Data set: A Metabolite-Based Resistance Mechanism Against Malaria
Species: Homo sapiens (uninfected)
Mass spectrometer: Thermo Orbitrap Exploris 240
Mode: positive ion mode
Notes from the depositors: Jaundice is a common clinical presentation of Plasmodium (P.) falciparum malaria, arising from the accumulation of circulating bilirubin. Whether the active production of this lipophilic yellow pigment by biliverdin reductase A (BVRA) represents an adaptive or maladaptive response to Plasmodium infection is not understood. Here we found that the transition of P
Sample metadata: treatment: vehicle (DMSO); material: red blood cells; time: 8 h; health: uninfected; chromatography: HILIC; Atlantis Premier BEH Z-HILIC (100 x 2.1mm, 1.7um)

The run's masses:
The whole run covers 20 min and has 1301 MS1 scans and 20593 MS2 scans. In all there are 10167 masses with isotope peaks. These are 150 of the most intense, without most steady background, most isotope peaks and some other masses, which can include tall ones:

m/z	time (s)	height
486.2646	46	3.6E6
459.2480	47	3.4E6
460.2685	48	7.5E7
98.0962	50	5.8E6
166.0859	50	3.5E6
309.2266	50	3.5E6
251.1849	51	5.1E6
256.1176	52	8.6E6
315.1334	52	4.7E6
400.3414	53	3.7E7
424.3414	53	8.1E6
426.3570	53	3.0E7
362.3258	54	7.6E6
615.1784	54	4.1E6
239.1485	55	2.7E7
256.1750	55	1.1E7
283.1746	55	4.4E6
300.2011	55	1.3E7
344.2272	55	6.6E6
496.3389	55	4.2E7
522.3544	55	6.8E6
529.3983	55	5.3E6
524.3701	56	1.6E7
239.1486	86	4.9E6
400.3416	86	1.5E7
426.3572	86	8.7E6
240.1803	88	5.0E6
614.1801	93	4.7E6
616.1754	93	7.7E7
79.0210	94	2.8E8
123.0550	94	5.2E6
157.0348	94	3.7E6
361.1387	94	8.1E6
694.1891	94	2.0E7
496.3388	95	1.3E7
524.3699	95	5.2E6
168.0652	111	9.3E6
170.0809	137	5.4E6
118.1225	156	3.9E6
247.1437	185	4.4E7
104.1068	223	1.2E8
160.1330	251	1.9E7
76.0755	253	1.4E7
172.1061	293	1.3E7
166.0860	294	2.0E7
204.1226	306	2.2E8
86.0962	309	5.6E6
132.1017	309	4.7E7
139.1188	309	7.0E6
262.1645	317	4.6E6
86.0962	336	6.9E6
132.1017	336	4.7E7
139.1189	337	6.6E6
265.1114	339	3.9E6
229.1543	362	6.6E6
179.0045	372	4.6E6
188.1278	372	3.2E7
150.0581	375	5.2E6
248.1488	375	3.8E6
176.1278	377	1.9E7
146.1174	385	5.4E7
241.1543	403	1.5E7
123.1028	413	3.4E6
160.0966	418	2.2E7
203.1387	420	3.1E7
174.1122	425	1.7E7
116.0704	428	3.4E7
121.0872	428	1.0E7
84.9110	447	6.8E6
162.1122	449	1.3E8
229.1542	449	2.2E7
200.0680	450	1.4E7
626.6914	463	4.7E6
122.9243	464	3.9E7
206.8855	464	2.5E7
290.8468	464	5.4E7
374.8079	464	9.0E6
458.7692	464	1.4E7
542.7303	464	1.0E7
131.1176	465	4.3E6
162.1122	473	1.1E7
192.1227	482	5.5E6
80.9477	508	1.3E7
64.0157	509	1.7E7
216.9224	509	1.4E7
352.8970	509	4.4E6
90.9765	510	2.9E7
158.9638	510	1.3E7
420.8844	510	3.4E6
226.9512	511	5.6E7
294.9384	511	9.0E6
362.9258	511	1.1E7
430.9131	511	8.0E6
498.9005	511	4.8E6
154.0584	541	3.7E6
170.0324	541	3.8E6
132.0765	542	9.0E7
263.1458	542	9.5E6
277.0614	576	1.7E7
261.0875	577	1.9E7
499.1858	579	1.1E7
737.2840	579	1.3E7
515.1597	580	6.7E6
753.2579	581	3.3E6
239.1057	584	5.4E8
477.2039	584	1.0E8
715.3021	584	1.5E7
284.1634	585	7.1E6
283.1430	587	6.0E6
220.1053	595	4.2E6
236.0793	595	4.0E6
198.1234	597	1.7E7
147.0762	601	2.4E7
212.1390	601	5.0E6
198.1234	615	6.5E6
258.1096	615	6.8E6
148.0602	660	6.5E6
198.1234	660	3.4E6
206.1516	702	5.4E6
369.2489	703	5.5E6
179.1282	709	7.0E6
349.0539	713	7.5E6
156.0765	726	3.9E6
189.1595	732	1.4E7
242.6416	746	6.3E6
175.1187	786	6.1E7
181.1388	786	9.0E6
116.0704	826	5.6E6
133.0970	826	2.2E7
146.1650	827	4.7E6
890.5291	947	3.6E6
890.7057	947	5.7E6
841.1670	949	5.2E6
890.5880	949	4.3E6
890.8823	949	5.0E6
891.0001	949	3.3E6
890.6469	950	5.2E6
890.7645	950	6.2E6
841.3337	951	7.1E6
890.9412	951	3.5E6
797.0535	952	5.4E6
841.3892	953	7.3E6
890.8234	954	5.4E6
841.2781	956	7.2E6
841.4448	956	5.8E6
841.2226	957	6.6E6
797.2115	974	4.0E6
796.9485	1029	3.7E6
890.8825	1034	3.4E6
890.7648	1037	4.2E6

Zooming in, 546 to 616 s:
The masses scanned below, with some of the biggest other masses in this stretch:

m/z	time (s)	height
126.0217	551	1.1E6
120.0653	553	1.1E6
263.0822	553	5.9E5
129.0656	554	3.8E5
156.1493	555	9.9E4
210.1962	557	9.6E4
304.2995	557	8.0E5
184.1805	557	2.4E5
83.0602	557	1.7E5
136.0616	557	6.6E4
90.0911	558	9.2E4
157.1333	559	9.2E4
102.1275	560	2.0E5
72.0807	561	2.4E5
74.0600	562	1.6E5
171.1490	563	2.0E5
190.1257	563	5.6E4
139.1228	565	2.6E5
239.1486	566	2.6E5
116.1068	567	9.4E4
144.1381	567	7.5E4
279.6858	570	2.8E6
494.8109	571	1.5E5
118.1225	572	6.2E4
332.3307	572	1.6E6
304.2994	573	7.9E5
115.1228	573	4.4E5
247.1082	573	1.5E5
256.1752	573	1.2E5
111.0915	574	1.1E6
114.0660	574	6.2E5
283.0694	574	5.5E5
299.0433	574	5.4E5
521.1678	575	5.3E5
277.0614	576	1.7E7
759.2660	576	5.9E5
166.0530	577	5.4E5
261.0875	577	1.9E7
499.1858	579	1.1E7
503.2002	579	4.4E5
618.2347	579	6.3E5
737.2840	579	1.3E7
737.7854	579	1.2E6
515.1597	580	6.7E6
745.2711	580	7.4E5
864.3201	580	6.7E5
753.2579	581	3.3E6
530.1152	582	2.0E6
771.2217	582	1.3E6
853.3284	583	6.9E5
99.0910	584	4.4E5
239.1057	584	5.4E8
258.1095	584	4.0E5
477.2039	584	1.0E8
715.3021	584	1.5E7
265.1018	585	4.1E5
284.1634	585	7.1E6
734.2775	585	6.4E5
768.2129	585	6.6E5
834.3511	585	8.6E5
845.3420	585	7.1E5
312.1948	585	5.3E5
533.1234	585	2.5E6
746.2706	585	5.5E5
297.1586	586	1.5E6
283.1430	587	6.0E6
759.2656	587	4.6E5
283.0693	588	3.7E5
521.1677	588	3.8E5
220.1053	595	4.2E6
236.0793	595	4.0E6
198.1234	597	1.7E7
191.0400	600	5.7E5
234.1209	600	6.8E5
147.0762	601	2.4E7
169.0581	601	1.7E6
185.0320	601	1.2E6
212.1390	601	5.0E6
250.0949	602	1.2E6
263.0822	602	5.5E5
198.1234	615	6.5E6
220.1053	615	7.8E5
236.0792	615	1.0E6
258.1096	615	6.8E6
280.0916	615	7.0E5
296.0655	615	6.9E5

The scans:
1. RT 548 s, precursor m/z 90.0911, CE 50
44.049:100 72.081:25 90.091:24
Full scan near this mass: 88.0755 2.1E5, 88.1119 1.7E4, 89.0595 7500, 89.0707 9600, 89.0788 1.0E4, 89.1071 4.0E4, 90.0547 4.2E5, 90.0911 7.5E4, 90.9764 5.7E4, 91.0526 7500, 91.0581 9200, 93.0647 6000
Ion C4H12NO+, likely [M+H]+ of C4H11NO; structure open.
Possible structures for C4H11NO [M+H]+ (probability):
  Dimethylethanolamine, CN(C)CCO (0.40)
  2-(ethylamino)ethanol, CCNCCO (0.12)
  3-(methylamino)propan-1-ol, CNCCCO (0.04)
  none of these (0.44)
Fragment ions:
  m/z 90.091 precursor
  m/z 72.081 C4H10N+
  m/z 44.049 C2H6N+

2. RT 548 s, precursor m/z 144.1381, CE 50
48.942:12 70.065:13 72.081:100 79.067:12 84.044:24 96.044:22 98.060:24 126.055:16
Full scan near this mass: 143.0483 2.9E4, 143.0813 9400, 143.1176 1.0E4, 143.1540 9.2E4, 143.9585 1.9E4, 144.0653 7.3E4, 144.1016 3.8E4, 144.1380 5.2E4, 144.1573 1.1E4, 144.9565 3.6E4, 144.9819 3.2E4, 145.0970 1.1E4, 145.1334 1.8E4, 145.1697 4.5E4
The ion is C8H18NO+.
Fragment ions:
  m/z 72.081 C4H10N+
  m/z 70.065 C4H8N+

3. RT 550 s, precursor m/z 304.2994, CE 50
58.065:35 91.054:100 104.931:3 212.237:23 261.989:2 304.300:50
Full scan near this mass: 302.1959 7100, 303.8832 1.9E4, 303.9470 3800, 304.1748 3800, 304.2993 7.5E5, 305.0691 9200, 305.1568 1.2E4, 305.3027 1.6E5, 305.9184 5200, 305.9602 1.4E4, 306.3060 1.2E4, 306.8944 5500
The ion is C21H38N+.
Fragment ions:
  m/z 304.300 precursor
  m/z 212.237 C14H30N+
  m/z 91.054 C7H7+
  m/z 58.065 C3H8N+

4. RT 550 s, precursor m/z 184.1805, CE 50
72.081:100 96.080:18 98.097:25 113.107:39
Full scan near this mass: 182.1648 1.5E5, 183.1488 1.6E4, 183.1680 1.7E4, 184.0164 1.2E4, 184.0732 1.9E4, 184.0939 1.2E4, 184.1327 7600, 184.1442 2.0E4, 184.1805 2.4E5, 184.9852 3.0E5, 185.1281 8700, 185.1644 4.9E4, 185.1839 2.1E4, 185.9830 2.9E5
Ion C10H22N3+, likely [M+H]+ of C10H21N3; structure open.
Possible structures for C10H21N3 [M+H]+ (probability):
  N'-(3,4,5,6-tetrahydro-2H-azepin-7-yl)butane-1,4-diamine, NCCCCNC1=NCCCCC1 (0.18)
  none of these (0.82)
Fragment ions:
  m/z 113.107 C6H13N2+
  m/z 98.097 C6H12N+
  m/z 96.080 C6H10N+
  m/z 72.081 C4H10N+

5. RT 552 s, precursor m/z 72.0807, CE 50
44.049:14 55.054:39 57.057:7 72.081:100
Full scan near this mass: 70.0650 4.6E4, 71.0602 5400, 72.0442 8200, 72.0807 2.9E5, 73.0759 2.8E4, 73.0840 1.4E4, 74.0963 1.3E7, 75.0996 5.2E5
Ion C4H10N+, likely [M+H]+ of C4H9N; structure open.
Possible structures (probability):
  Pyrrolidine, C1CCNC1 as [M+H]+ (0.21)
  1-amino-2-methylpropan-2-ol, CC(C)(O)CN as [M+H-H2O]+ (0.05)
  none of these (0.74)
Fragment ions:
  m/z 72.081 precursor
  m/z 55.054 C4H7+
  m/z 44.049 C2H6N+

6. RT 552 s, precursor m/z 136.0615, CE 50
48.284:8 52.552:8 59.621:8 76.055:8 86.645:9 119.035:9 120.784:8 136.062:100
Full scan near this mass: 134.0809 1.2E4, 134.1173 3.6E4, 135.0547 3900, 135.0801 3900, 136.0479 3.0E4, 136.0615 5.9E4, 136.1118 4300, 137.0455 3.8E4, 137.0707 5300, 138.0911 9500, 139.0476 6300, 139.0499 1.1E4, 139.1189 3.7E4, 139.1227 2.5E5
The ion is C5H6N5+. This scan alone may not settle the call.

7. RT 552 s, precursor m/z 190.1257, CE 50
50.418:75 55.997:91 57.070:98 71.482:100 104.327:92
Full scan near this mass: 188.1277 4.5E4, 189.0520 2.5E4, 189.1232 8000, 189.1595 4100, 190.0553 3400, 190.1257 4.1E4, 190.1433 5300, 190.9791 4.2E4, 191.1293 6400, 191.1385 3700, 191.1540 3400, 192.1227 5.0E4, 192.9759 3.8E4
The ion is C9H20NOS+. This scan alone may not settle the call. Much of the strong signal is not assigned to this ion.

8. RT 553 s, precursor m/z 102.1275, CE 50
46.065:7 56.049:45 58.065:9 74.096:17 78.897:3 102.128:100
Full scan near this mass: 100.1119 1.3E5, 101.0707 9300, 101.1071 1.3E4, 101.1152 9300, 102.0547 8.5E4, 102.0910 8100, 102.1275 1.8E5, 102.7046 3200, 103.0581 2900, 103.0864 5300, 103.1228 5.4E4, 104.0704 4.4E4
The ion is C6H16N+.

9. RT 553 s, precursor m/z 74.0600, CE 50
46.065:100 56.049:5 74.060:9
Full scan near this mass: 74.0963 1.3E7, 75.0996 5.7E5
Ion C3H8NO+, likely [M+H]+ of C3H7NO; structure open. The spectrum may be mixed.
Possible structures for C3H7NO [M+H]+ (probability):
  Dimethylformamide, CN(C)C=O (0.33)
  N-Methylacetamide, CNC(C)=O (0.13)
  Aminoacetone, CC(=O)CN (0.04)
  Propanamide, CCC(N)=O (0.03)
  none of these (0.47)
Fragment ions:
  m/z 74.060 precursor
  m/z 56.049 C3H6N+
  m/z 46.065 C2H8N+

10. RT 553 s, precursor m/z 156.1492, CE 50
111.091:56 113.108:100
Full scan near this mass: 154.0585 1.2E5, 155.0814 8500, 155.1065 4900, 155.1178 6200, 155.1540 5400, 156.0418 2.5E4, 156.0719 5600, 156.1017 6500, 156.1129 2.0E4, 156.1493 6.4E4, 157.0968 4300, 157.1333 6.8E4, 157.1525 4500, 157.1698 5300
The ion is C8H18N3+.
Fragment ions:
  m/z 113.108 C6H13N2+
  m/z 111.091 C6H11N2+

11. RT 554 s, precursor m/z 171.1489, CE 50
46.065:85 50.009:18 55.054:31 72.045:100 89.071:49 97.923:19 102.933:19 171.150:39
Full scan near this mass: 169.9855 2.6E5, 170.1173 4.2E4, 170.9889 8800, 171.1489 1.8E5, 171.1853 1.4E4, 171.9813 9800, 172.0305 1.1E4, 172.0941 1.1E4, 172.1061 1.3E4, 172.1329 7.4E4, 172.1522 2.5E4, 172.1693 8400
Likely 3-Cyclohexyl-1,1-dimethylurea, CN(C)C(=O)NC1CCCCC1 (C9H18N2O, [M+H]+).
Possible structures for C9H18N2O [M+H]+ (probability):
  3-Cyclohexyl-1,1-dimethylurea, CN(C)C(=O)NC1CCCCC1 (0.90)
  none of these (0.10)
Fragment ions:
  m/z 171.150 precursor
  m/z 89.071 C3H9N2O+
  m/z 72.045 C3H6NO+
  m/z 55.054 C4H7+
  m/z 46.065 C2H8N+

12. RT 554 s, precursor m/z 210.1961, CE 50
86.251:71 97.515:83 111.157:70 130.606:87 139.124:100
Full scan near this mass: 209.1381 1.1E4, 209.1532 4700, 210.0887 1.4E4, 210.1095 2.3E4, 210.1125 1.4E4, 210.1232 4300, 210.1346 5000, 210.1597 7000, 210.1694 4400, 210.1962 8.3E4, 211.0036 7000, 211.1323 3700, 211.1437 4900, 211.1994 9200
The ion is C12H24N3+. This scan alone may not settle the call. Much of the strong signal is not assigned to this ion.

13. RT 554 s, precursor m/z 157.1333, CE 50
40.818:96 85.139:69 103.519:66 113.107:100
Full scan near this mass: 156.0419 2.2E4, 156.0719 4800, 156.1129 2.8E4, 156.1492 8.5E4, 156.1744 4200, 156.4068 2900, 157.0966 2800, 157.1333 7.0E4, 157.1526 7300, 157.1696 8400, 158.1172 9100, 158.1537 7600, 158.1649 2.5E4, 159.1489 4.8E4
The ion is C8H17N2O+. This scan alone may not settle the call. Much of the strong signal is not assigned to this ion.

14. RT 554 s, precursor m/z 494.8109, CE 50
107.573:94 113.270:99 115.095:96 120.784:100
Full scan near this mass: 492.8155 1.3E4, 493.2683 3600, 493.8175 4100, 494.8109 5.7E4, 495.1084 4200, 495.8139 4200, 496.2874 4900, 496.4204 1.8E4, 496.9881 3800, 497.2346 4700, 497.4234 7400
Reads as inorganic or metal-containing ion. This scan alone may not settle the call.

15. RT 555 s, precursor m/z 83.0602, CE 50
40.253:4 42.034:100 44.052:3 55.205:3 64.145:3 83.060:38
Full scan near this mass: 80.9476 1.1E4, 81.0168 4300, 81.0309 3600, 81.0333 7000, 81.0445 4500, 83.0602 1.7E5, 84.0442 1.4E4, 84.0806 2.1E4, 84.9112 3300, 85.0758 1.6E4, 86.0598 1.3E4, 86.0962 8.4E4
The ion is C4H7N2+. This scan alone may not settle the call.
Fragment ions:
  m/z 83.060 precursor
  m/z 42.034 C2H4N+

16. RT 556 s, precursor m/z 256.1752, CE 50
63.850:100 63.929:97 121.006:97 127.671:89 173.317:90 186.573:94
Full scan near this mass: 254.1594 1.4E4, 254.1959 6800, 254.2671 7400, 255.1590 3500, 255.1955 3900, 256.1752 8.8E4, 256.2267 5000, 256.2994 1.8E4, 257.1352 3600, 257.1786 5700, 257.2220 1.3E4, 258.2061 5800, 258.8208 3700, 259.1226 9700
The ion is C10H26NO6+. Another ion of the same compound would help confirm this. Much of the strong signal is not assigned to this ion.

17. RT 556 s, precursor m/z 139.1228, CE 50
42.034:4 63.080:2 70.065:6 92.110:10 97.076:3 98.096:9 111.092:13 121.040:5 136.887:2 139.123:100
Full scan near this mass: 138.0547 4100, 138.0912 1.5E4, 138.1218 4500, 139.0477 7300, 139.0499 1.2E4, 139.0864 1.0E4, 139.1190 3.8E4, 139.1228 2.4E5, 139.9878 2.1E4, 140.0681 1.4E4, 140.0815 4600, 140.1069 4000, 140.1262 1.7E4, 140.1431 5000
The ion is C8H15N2+.
Fragment ions:
  m/z 139.123 precursor
  m/z 111.092 C6H11N2+
  m/z 98.096 C6H12N+
  m/z 97.076 C5H9N2+
  m/z 70.065 C4H8N+
  m/z 42.034 C2H4N+

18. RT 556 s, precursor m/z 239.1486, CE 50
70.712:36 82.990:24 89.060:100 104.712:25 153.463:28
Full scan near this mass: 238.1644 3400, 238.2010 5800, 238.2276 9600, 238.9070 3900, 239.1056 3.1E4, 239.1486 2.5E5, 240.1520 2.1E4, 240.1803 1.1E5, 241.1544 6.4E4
The ion is C10H23O6+. This scan alone may not settle the call. Much of the strong signal is not assigned to this ion.

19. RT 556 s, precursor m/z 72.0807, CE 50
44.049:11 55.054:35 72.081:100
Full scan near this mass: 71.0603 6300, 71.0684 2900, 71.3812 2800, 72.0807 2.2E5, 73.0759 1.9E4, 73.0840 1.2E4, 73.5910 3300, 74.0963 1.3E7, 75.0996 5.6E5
Ion C4H10N+, likely [M+H]+ of C4H9N; structure open.
Possible structures (probability):
  Pyrrolidine, C1CCNC1 as [M+H]+ (0.22)
  1-aminobutan-2-ol, CCC(O)CN as [M+H-H2O]+ (0.03)
  none of these (0.75)
Fragment ions:
  m/z 72.081 precursor
  m/z 55.054 C4H7+
  m/z 44.049 C2H6N+

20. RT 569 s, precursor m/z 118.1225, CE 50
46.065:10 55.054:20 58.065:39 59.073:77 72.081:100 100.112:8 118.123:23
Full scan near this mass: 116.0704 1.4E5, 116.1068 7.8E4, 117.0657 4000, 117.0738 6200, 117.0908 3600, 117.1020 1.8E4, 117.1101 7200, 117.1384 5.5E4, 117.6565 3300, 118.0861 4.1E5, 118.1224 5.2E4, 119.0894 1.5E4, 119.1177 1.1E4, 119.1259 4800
The ion is C6H16NO+.
Possible structures for C6H16NO [M]+ (probability):
  2-methylcholine, CC(O)C[N+](C)(C)C (0.10)
  none of these (0.90)
Fragment ions:
  m/z 118.123 precursor
  m/z 100.112 C6H14N+
  m/z 72.081 C4H10N+
  m/z 58.065 C3H8N+
  m/z 55.054 C4H7+
  m/z 46.065 C2H8N+

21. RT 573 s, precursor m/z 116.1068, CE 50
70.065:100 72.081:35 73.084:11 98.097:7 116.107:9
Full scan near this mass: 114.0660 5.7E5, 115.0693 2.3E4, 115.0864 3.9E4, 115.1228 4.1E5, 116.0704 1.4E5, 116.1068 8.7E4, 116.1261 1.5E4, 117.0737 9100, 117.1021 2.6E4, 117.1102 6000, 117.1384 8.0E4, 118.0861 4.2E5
The ion is C6H14NO+.
Fragment ions:
  m/z 116.107 precursor
  m/z 98.097 C6H12N+
  m/z 72.081 C4H10N+
  m/z 70.065 C4H8N+

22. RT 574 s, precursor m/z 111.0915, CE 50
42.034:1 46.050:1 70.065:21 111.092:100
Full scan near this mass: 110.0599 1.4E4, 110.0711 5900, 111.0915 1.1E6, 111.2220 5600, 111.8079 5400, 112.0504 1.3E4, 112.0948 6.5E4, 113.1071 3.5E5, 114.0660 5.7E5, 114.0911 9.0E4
The ion is C6H11N2+.
Fragment ions:
  m/z 111.092 precursor
  m/z 70.065 C4H8N+
  m/z 42.034 C2H4N+

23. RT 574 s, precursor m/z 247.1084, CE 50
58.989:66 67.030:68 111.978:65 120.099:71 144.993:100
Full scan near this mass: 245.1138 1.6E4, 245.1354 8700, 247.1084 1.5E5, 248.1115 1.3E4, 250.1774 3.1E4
The ion is C8H20N2NaO3S+. Another ion of the same compound would help confirm this.
Fragment ions:
  m/z 144.993 C3H6NaO3S+
  m/z 67.030 C3H3N2+

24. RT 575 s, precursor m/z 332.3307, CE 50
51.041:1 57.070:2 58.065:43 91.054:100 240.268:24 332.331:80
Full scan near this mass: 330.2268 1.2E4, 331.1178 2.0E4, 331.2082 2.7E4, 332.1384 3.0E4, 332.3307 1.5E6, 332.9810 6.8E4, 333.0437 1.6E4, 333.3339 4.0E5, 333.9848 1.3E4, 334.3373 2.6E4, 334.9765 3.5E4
The ion is C23H42N+. Class: Benzene and substituted derivatives.
Fragment ions:
  m/z 332.331 precursor
  m/z 240.268 C16H34N+
  m/z 91.054 C7H7+
  m/z 58.065 C3H8N+

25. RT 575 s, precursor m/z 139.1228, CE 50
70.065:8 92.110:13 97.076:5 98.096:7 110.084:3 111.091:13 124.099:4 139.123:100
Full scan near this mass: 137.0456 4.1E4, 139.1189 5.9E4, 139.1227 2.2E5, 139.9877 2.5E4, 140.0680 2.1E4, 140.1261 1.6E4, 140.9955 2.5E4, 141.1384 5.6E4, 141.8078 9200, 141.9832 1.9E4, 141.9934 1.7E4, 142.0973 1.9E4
The ion is C8H15N2+.
Fragment ions:
  m/z 139.123 precursor
  m/z 111.091 C6H11N2+
  m/z 98.096 C6H12N+
  m/z 97.076 C5H9N2+
  m/z 70.065 C4H8N+

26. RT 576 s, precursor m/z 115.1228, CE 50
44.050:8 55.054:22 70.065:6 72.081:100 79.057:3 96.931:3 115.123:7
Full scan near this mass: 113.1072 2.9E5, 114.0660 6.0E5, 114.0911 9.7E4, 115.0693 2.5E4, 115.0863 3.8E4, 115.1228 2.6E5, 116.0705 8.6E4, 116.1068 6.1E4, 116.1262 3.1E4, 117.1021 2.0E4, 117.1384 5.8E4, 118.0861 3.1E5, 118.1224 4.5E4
Ion C6H15N2+, likely [M+H]+ of C6H14N2; structure open.
Possible structures for C6H14N2 [M+H]+ (probability):
  2,4,5-trimethylimidazolidine, CC1NC(C)C(C)N1 (0.05)
  2-methyl-1,3-diazepane, CC1NCCCCN1 (0.04)
  N'-ethenylbutane-1,4-diamine, C=CNCCCCN (0.04)
  2-(aziridin-1-yl)-2-methylpropan-1-amine, CC(C)(CN)N1CC1 (0.03)
  none of these (0.84)
Fragment ions:
  m/z 115.123 precursor
  m/z 72.081 C4H10N+
  m/z 70.065 C4H8N+
  m/z 55.054 C4H7+
  m/z 44.050 C2H6N+

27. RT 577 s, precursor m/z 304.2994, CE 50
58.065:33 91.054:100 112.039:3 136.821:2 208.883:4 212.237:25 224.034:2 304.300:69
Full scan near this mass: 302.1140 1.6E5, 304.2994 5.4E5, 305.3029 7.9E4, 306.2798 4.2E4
The ion is C21H38N+. Class: Benzene and substituted derivatives.
Fragment ions:
  m/z 304.300 precursor
  m/z 212.237 C14H30N+
  m/z 91.054 C7H7+
  m/z 58.065 C3H8N+

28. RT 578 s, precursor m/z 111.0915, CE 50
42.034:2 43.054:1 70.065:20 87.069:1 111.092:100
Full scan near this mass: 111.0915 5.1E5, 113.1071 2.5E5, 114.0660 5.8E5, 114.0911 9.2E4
The ion is C6H11N2+.
Fragment ions:
  m/z 111.092 precursor
  m/z 70.065 C4H8N+
  m/z 43.054 C3H7+
  m/z 42.034 C2H4N+

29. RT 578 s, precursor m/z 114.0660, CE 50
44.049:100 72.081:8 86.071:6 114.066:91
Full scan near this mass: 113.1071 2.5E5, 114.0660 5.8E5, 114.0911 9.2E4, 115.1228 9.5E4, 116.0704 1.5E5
Likely Creatinine, CN1CC(=O)NC1=N (C4H7N3O, [M+H]+). Class: Carboxylic acids and derivatives.
Possible structures for C4H7N3O [M+H]+ (probability):
  Creatinine, CN1CC(=O)NC1=N (0.87)
  none of these (0.13)
Fragment ions:
  m/z 114.066 precursor
  m/z 86.071 C3H8N3+
  m/z 44.049 C2H6N+

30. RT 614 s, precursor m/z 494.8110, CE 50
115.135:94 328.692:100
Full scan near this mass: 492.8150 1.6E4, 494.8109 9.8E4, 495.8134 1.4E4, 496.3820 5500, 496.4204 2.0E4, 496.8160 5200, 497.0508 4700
Reads as inorganic or metal-containing ion. This scan alone may not settle the call.

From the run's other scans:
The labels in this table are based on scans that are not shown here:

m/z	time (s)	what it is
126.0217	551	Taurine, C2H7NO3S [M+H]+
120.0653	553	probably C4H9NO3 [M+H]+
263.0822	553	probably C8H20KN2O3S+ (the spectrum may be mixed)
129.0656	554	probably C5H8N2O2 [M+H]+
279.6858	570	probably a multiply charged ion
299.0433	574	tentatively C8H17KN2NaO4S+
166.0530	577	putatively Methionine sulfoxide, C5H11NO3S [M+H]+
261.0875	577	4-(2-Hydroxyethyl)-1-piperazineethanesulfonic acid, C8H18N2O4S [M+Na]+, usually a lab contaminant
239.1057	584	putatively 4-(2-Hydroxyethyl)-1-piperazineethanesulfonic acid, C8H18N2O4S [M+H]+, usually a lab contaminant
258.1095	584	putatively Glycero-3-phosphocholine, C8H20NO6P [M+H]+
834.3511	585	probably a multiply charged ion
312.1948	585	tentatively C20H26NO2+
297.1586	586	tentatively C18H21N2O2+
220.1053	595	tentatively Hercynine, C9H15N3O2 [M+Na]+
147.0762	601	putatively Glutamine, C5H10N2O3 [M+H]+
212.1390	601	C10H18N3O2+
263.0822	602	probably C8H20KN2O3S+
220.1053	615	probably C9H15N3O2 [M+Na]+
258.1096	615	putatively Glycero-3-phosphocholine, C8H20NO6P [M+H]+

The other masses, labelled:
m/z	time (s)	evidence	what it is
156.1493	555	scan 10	C8H18N3+
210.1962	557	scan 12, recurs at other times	probably C12H24N3+ (the spectrum may be mixed) (perhaps background, or a peak's tail)
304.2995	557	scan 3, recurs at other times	C21H38N+ (perhaps background, or a peak's tail)
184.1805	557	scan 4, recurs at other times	probably C10H21N3 [M+H]+ (perhaps background, or a peak's tail)
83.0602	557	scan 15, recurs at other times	probably C4H7N2+ (perhaps background, or a peak's tail)
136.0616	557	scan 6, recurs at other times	probably C5H6N5+ (perhaps background, or a peak's tail)
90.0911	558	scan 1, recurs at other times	probably C4H11NO [M+H]+ (perhaps background, or a peak's tail)
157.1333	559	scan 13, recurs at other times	probably C8H17N2O+ (the spectrum may be mixed) (perhaps background, or a peak's tail)
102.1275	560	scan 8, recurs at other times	probably C6H16N+ (perhaps background, or a peak's tail)
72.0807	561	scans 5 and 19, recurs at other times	probably C4H9N [M+H]+ (perhaps background, or a peak's tail)
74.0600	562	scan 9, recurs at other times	probably C3H7NO [M+H]+ (the spectrum may be mixed) (perhaps background, or a peak's tail)
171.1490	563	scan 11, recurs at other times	likely 3-Cyclohexyl-1,1-dimethylurea, C9H18N2O [M+H]+ (perhaps background, or a peak's tail)
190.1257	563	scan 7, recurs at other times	probably C9H20NOS+ (the spectrum may be mixed) (perhaps background, or a peak's tail)
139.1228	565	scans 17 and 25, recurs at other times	C8H15N2+ (perhaps background, or a peak's tail)
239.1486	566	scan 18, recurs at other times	probably C10H23O6+ (the spectrum may be mixed) (perhaps background, or a peak's tail)
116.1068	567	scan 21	C6H14NO+
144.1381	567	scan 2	C8H18NO+
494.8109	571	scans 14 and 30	probably an inorganic or metal-containing ion
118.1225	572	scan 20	C6H16NO+
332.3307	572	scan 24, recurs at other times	C23H42N+ (perhaps background, or a peak's tail)
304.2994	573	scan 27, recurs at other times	C21H38N+ (perhaps background, or a peak's tail)
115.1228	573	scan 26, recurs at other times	probably C6H14N2 [M+H]+ (perhaps background, or a peak's tail)
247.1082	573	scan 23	probably C8H20N2NaO3S+
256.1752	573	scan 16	probably C10H26NO6+ (the spectrum may be mixed)
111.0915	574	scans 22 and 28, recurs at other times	C6H11N2+ (perhaps background, or a peak's tail)
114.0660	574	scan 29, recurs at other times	likely Creatinine, C4H7N3O [M+H]+ (perhaps background, or a peak's tail)
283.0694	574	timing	probably [M+2Na-H]+ of the molecule that gives 261.0875 (C8H18N2O4S), usually a lab contaminant
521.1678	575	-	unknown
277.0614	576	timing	probably [M+K]+ of the molecule that gives 261.0875 (C8H18N2O4S), usually a lab contaminant
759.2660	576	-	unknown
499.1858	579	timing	probably [2M+Na]+ of the molecule that gives 261.0875 (C8H18N2O4S), usually a lab contaminant
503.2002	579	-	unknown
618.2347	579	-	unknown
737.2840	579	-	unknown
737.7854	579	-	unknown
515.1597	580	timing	probably [2M+K]+ of the molecule that gives 261.0875 (C8H18N2O4S), usually a lab contaminant
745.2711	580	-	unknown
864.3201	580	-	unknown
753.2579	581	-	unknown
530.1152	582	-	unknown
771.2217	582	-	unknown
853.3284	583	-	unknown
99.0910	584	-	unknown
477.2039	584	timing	probably [2M+H]+ of the molecule that gives 239.1057 (C8H18N2O4S), usually a lab contaminant
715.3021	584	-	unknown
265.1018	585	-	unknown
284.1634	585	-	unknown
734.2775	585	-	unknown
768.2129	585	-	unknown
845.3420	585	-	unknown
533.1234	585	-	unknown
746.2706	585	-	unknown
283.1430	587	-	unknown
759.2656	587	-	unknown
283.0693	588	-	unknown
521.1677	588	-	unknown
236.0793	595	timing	probably [M+K]+ of the molecule that gives 220.1053 (tentatively Hercynine)
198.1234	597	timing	probably [M+H]+ of the molecule that gives 220.1053 (tentatively Hercynine)
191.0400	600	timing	probably [M+2Na-H]+ of the molecule that gives 147.0762 (putatively Glutamine)
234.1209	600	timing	probably [M+Na]+ of the molecule that gives 212.1390 (C10H17N3O2)
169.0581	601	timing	probably [M+Na]+ of the molecule that gives 147.0762 (putatively Glutamine)
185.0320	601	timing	probably [M+K]+ of the molecule that gives 147.0762 (putatively Glutamine)
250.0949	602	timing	probably [M+K]+ of the molecule that gives 212.1390 (C10H17N3O2)
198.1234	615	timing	probably [M+H]+ of the molecule that gives 220.1053 (C9H15N3O2)
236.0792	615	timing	probably [M+K]+ of the molecule that gives 220.1053 (C9H15N3O2)
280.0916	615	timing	probably [M+Na]+ of the molecule that gives 258.1096 (putatively Glycero-3-phosphocholine)
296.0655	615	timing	probably [M+K]+ of the molecule that gives 258.1096 (putatively Glycero-3-phosphocholine)

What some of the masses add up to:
- At 577 s, 5 masses probably come from one molecule, 4-(2-Hydroxyethyl)-1-piperazineethanesulfonic acid (C8H18N2O4S), usually a lab contaminant: 261.0875 [M+Na]+, 277.0614 [M+K]+, 283.0694 [M+2Na-H]+, 499.1858 [2M+Na]+ and 515.1597 [2M+K]+.
- At 584 s, 2 masses probably come from one molecule, putatively 4-(2-Hydroxyethyl)-1-piperazineethanesulfonic acid (C8H18N2O4S), usually a lab contaminant: 239.1057 [M+H]+ and 477.2039 [2M+H]+.
- At 595 s, 3 masses probably come from one molecule, tentatively Hercynine (C9H15N3O2): 220.1053 [M+Na]+, 198.1234 [M+H]+ and 236.0793 [M+K]+.
- At 601 s, 4 masses probably come from one molecule, putatively Glutamine (C5H10N2O3): 147.0762 [M+H]+, 169.0581 [M+Na]+, 185.0320 [M+K]+ and 191.0400 [M+2Na-H]+.
- At 601 s, 3 masses probably come from one molecule, C10H17N3O2: 212.1390 [M+H]+, 234.1209 [M+Na]+ and 250.0949 [M+K]+.
- At 615 s, 3 masses probably come from one molecule, putatively Glycero-3-phosphocholine (C8H20NO6P): 258.1096 [M+H]+, 280.0916 [M+Na]+ and 296.0655 [M+K]+.
- At 615 s, 3 masses probably come from one molecule, C9H15N3O2: 220.1053 [M+Na]+, 198.1234 [M+H]+ and 236.0792 [M+K]+.